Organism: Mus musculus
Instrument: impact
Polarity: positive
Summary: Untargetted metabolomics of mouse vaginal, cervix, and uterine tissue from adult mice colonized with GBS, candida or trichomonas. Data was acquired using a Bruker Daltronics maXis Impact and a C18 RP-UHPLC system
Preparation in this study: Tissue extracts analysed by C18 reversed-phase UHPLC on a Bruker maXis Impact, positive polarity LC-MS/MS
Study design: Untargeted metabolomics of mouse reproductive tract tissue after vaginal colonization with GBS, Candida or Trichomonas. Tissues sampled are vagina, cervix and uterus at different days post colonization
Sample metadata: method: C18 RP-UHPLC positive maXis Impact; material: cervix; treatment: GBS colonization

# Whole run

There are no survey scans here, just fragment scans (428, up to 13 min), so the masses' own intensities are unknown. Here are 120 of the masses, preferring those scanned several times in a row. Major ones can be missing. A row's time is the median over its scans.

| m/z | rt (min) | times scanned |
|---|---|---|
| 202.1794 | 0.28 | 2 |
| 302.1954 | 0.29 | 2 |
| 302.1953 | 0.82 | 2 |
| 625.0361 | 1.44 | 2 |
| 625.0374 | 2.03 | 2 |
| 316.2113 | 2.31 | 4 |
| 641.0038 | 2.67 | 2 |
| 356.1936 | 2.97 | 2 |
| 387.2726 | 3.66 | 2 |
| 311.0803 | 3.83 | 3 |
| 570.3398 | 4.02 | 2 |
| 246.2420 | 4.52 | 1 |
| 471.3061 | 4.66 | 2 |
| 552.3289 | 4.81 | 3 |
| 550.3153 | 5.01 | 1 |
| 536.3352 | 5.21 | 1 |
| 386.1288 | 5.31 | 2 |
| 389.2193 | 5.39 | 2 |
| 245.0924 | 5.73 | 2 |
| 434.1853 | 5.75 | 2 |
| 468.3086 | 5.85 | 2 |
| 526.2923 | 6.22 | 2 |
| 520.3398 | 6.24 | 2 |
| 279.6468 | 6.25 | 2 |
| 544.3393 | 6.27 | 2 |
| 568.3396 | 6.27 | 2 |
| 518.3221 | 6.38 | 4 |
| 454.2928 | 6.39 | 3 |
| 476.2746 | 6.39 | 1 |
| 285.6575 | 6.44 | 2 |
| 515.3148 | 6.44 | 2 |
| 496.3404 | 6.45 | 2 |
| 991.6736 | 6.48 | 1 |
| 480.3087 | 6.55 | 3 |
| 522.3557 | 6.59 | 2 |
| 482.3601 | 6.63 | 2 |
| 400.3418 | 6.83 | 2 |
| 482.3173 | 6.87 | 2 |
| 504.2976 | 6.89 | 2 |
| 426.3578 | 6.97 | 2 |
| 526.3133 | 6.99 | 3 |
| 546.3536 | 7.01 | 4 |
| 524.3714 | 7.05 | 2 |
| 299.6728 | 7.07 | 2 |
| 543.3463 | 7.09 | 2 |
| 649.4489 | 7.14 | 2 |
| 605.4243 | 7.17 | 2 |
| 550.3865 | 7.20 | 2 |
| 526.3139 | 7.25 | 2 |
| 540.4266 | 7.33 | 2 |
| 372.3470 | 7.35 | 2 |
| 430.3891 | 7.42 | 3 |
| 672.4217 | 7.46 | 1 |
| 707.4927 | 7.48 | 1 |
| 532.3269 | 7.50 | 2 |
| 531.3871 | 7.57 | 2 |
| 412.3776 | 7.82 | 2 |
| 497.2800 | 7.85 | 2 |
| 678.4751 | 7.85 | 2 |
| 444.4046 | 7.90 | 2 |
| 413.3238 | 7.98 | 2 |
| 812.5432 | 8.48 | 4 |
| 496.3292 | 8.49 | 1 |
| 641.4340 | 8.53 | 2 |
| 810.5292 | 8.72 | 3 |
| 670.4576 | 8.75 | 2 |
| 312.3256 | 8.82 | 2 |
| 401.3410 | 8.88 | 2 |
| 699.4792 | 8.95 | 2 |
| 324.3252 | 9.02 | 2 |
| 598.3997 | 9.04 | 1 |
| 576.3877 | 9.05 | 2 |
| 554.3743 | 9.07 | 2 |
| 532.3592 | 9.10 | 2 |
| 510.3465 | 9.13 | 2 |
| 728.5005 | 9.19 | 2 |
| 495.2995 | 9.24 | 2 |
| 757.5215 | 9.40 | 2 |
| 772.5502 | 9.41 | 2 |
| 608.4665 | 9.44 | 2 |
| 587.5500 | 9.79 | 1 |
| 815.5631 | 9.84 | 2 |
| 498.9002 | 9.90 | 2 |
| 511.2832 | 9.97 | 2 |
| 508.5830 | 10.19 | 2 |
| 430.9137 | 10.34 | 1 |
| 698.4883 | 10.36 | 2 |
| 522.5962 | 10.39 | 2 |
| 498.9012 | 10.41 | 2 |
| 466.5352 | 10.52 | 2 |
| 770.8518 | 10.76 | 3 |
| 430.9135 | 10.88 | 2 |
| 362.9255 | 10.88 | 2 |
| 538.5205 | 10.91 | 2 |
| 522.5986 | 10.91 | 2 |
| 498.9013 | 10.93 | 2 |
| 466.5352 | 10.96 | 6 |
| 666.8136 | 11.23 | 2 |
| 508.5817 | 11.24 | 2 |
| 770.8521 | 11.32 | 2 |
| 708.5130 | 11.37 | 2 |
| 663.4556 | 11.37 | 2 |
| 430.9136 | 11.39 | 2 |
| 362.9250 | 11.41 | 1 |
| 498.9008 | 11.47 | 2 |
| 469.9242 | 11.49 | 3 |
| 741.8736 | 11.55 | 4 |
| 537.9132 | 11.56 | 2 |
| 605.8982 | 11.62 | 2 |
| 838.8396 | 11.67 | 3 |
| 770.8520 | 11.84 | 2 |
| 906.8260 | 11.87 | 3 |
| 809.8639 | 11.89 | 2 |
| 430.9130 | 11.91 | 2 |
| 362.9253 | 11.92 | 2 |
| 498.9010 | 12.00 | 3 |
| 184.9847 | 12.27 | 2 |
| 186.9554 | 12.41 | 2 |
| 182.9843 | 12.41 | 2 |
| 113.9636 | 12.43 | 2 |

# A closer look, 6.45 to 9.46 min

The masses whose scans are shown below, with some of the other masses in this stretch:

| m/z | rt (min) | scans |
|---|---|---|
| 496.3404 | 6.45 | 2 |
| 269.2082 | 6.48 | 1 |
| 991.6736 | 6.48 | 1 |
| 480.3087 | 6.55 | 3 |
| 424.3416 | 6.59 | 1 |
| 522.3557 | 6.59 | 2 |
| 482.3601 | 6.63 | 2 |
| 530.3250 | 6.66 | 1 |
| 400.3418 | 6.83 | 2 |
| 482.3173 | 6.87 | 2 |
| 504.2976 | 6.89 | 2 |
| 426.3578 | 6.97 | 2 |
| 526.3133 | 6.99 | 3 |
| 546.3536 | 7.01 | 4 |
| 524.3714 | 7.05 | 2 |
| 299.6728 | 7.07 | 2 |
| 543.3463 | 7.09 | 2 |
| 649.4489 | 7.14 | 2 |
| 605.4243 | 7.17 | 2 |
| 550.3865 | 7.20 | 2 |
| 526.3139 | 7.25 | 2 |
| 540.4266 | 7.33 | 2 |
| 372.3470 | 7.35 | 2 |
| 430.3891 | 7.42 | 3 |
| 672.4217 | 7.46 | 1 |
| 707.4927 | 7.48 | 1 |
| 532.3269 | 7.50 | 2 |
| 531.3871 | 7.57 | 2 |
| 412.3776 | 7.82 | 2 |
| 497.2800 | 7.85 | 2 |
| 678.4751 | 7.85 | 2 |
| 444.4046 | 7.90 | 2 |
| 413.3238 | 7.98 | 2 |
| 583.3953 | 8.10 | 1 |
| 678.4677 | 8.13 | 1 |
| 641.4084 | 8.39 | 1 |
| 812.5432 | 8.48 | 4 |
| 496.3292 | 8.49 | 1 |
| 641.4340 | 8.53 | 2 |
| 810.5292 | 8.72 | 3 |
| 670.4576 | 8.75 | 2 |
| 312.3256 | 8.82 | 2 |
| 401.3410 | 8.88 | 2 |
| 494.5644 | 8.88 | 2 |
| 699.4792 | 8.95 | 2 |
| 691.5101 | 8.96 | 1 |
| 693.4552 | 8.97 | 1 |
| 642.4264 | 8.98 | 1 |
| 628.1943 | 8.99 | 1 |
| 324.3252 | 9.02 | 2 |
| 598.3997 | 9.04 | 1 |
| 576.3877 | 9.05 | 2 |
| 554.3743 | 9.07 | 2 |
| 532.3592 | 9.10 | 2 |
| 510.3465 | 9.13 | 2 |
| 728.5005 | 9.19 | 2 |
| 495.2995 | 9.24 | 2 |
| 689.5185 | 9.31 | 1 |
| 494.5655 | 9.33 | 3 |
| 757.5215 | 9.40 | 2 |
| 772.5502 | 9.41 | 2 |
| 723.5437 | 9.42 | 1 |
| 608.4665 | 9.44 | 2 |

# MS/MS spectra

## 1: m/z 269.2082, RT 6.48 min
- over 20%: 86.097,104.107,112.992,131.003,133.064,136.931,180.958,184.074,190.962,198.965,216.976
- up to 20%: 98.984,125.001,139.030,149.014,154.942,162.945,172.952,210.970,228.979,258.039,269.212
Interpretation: By mass alone: 104.107 C5H14NO+. No formula scored well. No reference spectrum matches.

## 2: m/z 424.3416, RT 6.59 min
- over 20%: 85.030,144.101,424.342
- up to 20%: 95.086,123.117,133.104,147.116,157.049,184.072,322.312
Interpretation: Composition C25H46NO4+; not identified further. A better scan would help confirm this.

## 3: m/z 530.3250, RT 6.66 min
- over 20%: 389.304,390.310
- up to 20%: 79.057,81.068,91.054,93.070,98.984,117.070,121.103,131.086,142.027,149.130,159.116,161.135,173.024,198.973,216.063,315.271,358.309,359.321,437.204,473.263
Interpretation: Losses from the precursor: C2H8NO4P to 389.304. Probably LPE 22:4, C27H48NO7P, as [M+H]+.

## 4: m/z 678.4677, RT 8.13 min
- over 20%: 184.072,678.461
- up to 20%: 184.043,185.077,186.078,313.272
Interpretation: Probably PC 27:1;O, C35H68NO9P, as [M+H]+.

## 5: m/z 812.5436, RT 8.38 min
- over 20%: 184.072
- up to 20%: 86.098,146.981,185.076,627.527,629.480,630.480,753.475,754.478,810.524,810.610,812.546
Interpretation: Likely formula C44H78NO10P ([M+H]+, ion C44H79NO10P+). Likely class: Glycerophospholipids. A better scan would help confirm this.

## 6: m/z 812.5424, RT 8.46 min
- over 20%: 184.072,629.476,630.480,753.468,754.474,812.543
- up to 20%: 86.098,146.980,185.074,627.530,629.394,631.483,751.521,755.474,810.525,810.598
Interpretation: Losses from the precursor: C3H9N to 753.468. Best ion formula, uncertain: C42H80NNaO10P+.

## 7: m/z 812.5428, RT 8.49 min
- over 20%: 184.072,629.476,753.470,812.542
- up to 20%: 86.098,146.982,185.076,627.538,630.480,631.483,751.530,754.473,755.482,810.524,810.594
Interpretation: Losses from the precursor: C3H9N to 753.470. Best ion formula, uncertain: C42H80NNaO10P+. Likely class: Glycerophospholipids.

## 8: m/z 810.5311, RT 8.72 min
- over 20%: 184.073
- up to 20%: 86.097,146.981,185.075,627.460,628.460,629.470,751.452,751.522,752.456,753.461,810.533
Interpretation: Tentatively CCCCCC(=O)C=CC=CCCCCCCCC(=O)OCC(COP(=O)(O)OCC[N+](C)(C)C)OC(=O)CCCCCCCCc1oc(CCC)c(C)c1C or a related isomer (C44H76NO10P, [M+H]+). Likely class: Glycerophospholipids. A better scan would help confirm this.

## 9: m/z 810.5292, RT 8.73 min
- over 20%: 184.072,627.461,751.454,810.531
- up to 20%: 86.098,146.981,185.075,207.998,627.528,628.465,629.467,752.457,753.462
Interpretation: Losses from the precursor: C3H9N to 751.454. Likely formula C44H76NO10P ([M+H]+, ion C44H77NO10P+). A better scan would help confirm this.
Ranked candidates:
CCCCCCCCCCCCCCCC(=O)OCC(COP(=O)([O-])OCC[N+](C)(C)C)OC(=O)CCCC=CCC1C=CC(=O)C1=CC1OC1CCCCC as [M+H]+ 0.03
CCCCCC=CC=CC(=O)CCCCCCCC(=O)OC(COC(=O)CCCCCCCCc1oc(CCC)c(C)c1C)COP(=O)(O)OCC[N+](C)(C)C as [M+H]+ 0.03
CCC=CCC(O)C=CC=CCCCCCCCC(=O)OC(COC(=O)CCCCCCCCc1oc(CCC)c(C)c1C)COP(=O)(O)OCC[N+](C)(C)C as [M+H]+ 0.03
CCC=CCC(O)C=CC=CCCCCCCCC(=O)OCC(COP(=O)(O)OCC[N+](C)(C)C)OC(=O)CCCCCCCCc1oc(CCC)c(C)c1C as [M+H]+ 0.03
other 0.88

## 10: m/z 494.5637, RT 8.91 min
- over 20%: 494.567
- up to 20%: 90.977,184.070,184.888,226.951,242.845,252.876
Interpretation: Likely inorganic or metal-containing ion.

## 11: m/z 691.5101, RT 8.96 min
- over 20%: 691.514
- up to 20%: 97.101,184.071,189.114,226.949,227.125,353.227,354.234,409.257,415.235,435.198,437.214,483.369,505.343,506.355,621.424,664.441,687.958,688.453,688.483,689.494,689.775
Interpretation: Best ion formula, uncertain: C39H72NaO8+. A better scan would help confirm this.

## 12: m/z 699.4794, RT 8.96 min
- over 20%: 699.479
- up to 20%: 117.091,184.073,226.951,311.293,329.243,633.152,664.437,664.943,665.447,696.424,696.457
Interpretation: Best ion formula, uncertain: C38H69NO8P+. The selected precursor is its M+1 isotope peak.

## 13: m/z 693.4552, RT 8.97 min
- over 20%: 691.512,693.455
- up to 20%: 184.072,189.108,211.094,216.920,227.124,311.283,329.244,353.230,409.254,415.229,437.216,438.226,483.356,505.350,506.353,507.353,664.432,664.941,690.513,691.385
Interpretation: Best ion formula, uncertain: C37H66NaO10+. A better scan would help confirm this.

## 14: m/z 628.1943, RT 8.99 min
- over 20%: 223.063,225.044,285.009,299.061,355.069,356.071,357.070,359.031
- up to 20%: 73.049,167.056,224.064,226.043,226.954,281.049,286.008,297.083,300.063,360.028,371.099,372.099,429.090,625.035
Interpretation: Likely siloxane background ion.

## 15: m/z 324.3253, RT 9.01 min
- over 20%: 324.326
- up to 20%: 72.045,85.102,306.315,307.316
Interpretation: Losses from the precursor: H2O to 306.315. Likely formula C21H41NO ([M+H]+, ion C21H42NO+).

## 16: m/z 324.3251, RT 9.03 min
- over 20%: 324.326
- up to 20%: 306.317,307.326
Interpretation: Best ion formula, uncertain: C21H42NO+. A better scan would help confirm this.

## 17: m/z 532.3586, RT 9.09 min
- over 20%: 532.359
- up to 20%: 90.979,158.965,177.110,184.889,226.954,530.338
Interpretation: Best ion formula, uncertain: C29H51NNaO6+. A better scan would help confirm this.

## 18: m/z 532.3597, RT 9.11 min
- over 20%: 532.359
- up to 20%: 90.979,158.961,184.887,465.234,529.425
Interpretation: Best ion formula, uncertain: C29H51NNaO6+. A better scan would help confirm this.

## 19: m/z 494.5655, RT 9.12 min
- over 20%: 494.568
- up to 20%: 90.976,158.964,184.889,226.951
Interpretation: Likely inorganic or metal-containing ion.

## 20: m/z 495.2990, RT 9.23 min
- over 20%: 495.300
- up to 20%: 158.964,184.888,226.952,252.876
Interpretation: Composition C29H45NaO3P+; not identified further. This ion alone may not settle the call.

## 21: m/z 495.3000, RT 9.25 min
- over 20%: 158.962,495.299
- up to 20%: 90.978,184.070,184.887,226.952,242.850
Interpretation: Composition C29H45NaO3P+; not identified further. This ion alone may not settle the call.

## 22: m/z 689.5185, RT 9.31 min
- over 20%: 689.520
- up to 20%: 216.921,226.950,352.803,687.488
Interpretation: Likely inorganic or metal-containing ion.

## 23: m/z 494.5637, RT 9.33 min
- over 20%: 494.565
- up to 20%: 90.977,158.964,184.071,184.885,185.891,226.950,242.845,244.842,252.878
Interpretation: Likely inorganic or metal-containing ion.

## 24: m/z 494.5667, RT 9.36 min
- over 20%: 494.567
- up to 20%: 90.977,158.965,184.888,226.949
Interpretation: Likely inorganic or metal-containing ion.

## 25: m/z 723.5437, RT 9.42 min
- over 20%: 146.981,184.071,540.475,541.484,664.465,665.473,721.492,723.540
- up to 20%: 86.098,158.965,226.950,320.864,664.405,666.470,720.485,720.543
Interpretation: Likely formula C39H77N2O6P ([M+Na]+, ion C39H77N2NaO6P+). A better scan would help confirm this.

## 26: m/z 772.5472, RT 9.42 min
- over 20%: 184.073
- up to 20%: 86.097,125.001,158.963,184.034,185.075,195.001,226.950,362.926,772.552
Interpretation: Probably PC 34:3;O, C42H78NO9P, as [M+H]+. A better scan would help confirm this.

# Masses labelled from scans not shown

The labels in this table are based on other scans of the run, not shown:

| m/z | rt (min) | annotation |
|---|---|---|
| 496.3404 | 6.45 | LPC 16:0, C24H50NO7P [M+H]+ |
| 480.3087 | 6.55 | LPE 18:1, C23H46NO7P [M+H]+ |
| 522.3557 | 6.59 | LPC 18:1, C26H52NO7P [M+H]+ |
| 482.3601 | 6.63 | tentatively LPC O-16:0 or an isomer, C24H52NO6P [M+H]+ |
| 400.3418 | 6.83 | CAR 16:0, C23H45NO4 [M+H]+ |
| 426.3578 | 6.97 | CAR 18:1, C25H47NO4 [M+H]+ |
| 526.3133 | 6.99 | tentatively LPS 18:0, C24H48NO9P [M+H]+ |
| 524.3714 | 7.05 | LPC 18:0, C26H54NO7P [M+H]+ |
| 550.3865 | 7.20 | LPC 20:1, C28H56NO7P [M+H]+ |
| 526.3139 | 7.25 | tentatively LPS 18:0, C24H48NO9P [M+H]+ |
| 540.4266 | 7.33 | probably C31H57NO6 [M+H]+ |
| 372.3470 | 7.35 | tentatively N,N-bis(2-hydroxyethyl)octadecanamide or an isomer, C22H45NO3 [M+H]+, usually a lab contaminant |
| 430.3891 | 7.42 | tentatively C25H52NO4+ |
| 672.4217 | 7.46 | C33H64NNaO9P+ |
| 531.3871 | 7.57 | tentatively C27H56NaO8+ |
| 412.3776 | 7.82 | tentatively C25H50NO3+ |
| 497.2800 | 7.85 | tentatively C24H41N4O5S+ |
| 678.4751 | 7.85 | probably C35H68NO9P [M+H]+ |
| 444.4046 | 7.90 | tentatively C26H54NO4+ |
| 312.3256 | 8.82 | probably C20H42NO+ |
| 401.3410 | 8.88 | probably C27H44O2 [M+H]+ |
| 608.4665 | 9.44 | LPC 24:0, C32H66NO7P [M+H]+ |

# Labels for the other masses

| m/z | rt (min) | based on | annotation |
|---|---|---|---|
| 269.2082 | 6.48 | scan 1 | not assigned |
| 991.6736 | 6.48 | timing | probably [2M+H]+ of the molecule that gives 496.3404 (LPC 16:0) |
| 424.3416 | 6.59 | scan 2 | probably C25H46NO4+ |
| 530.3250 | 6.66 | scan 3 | likely LPE 22:4, C27H48NO7P [M+H]+ |
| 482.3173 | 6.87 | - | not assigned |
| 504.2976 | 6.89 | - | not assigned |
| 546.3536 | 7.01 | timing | probably [M+Na]+ of the molecule that gives 524.3714 (LPC 18:0) |
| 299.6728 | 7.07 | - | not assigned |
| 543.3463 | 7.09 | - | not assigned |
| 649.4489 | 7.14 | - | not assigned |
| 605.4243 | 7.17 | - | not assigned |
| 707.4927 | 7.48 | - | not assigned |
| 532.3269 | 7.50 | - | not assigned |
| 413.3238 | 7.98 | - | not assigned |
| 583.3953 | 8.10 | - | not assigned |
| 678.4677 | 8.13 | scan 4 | likely PC 27:1;O, C35H68NO9P [M+H]+ |
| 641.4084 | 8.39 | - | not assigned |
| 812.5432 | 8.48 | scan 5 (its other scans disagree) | probably C44H78NO10P [M+H]+ |
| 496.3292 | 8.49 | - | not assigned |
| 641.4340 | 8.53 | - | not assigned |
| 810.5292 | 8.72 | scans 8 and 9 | tentatively CCCCCC(=O)C=CC=CCCCCCCCC(=O)OCC(COP(=O)(O)OCC[N+](C)(C)C)OC(=O)CCCCCCCCc1oc(CCC)c(C)c1C or an isomer, C44H76NO10P [M+H]+ |
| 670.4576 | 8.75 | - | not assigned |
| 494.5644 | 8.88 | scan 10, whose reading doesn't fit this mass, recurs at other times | not assigned (perhaps background, or a peak's tail) |
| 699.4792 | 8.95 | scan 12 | perhaps an isotope peak of C38H69NO8P+ |
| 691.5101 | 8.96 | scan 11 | tentatively C39H72NaO8+ |
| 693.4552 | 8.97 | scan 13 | tentatively C37H66NaO10+ |
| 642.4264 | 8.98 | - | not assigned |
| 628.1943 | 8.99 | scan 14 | probably a siloxane background ion |
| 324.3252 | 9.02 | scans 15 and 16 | probably C21H41NO [M+H]+ |
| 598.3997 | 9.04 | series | probably a PEG-type polymer or detergent, in a series with steps of C2H4O |
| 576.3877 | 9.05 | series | probably a PEG-type polymer or detergent, in a series with steps of C2H4O |
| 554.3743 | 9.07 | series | probably a PEG-type polymer or detergent, in a series with steps of C2H4O |
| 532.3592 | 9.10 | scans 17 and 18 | tentatively C29H51NNaO6+, in a PEG-type series, so probably a contaminant |
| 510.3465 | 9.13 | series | probably a PEG-type polymer or detergent, in a series with steps of C2H4O |
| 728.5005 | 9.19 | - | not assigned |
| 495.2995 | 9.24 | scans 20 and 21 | probably C29H45NaO3P+ |
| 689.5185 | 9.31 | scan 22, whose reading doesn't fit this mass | not assigned |
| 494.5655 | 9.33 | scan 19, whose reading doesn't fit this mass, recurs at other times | not assigned (perhaps background, or a peak's tail) |
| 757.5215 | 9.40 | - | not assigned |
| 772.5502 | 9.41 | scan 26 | likely PC 34:3;O, C42H78NO9P [M+H]+ |
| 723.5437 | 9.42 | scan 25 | probably C39H77N2O6P [M+Na]+ |

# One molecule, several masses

- At 6.45 min, 2 masses probably come from one molecule, LPC 16:0 (C24H50NO7P): 496.3404 [M+H]+ and 991.6736 [2M+H]+.
- At 7.05 min, 2 masses probably come from one molecule, LPC 18:0 (C26H54NO7P): 524.3714 [M+H]+ and 546.3536 [M+Na]+.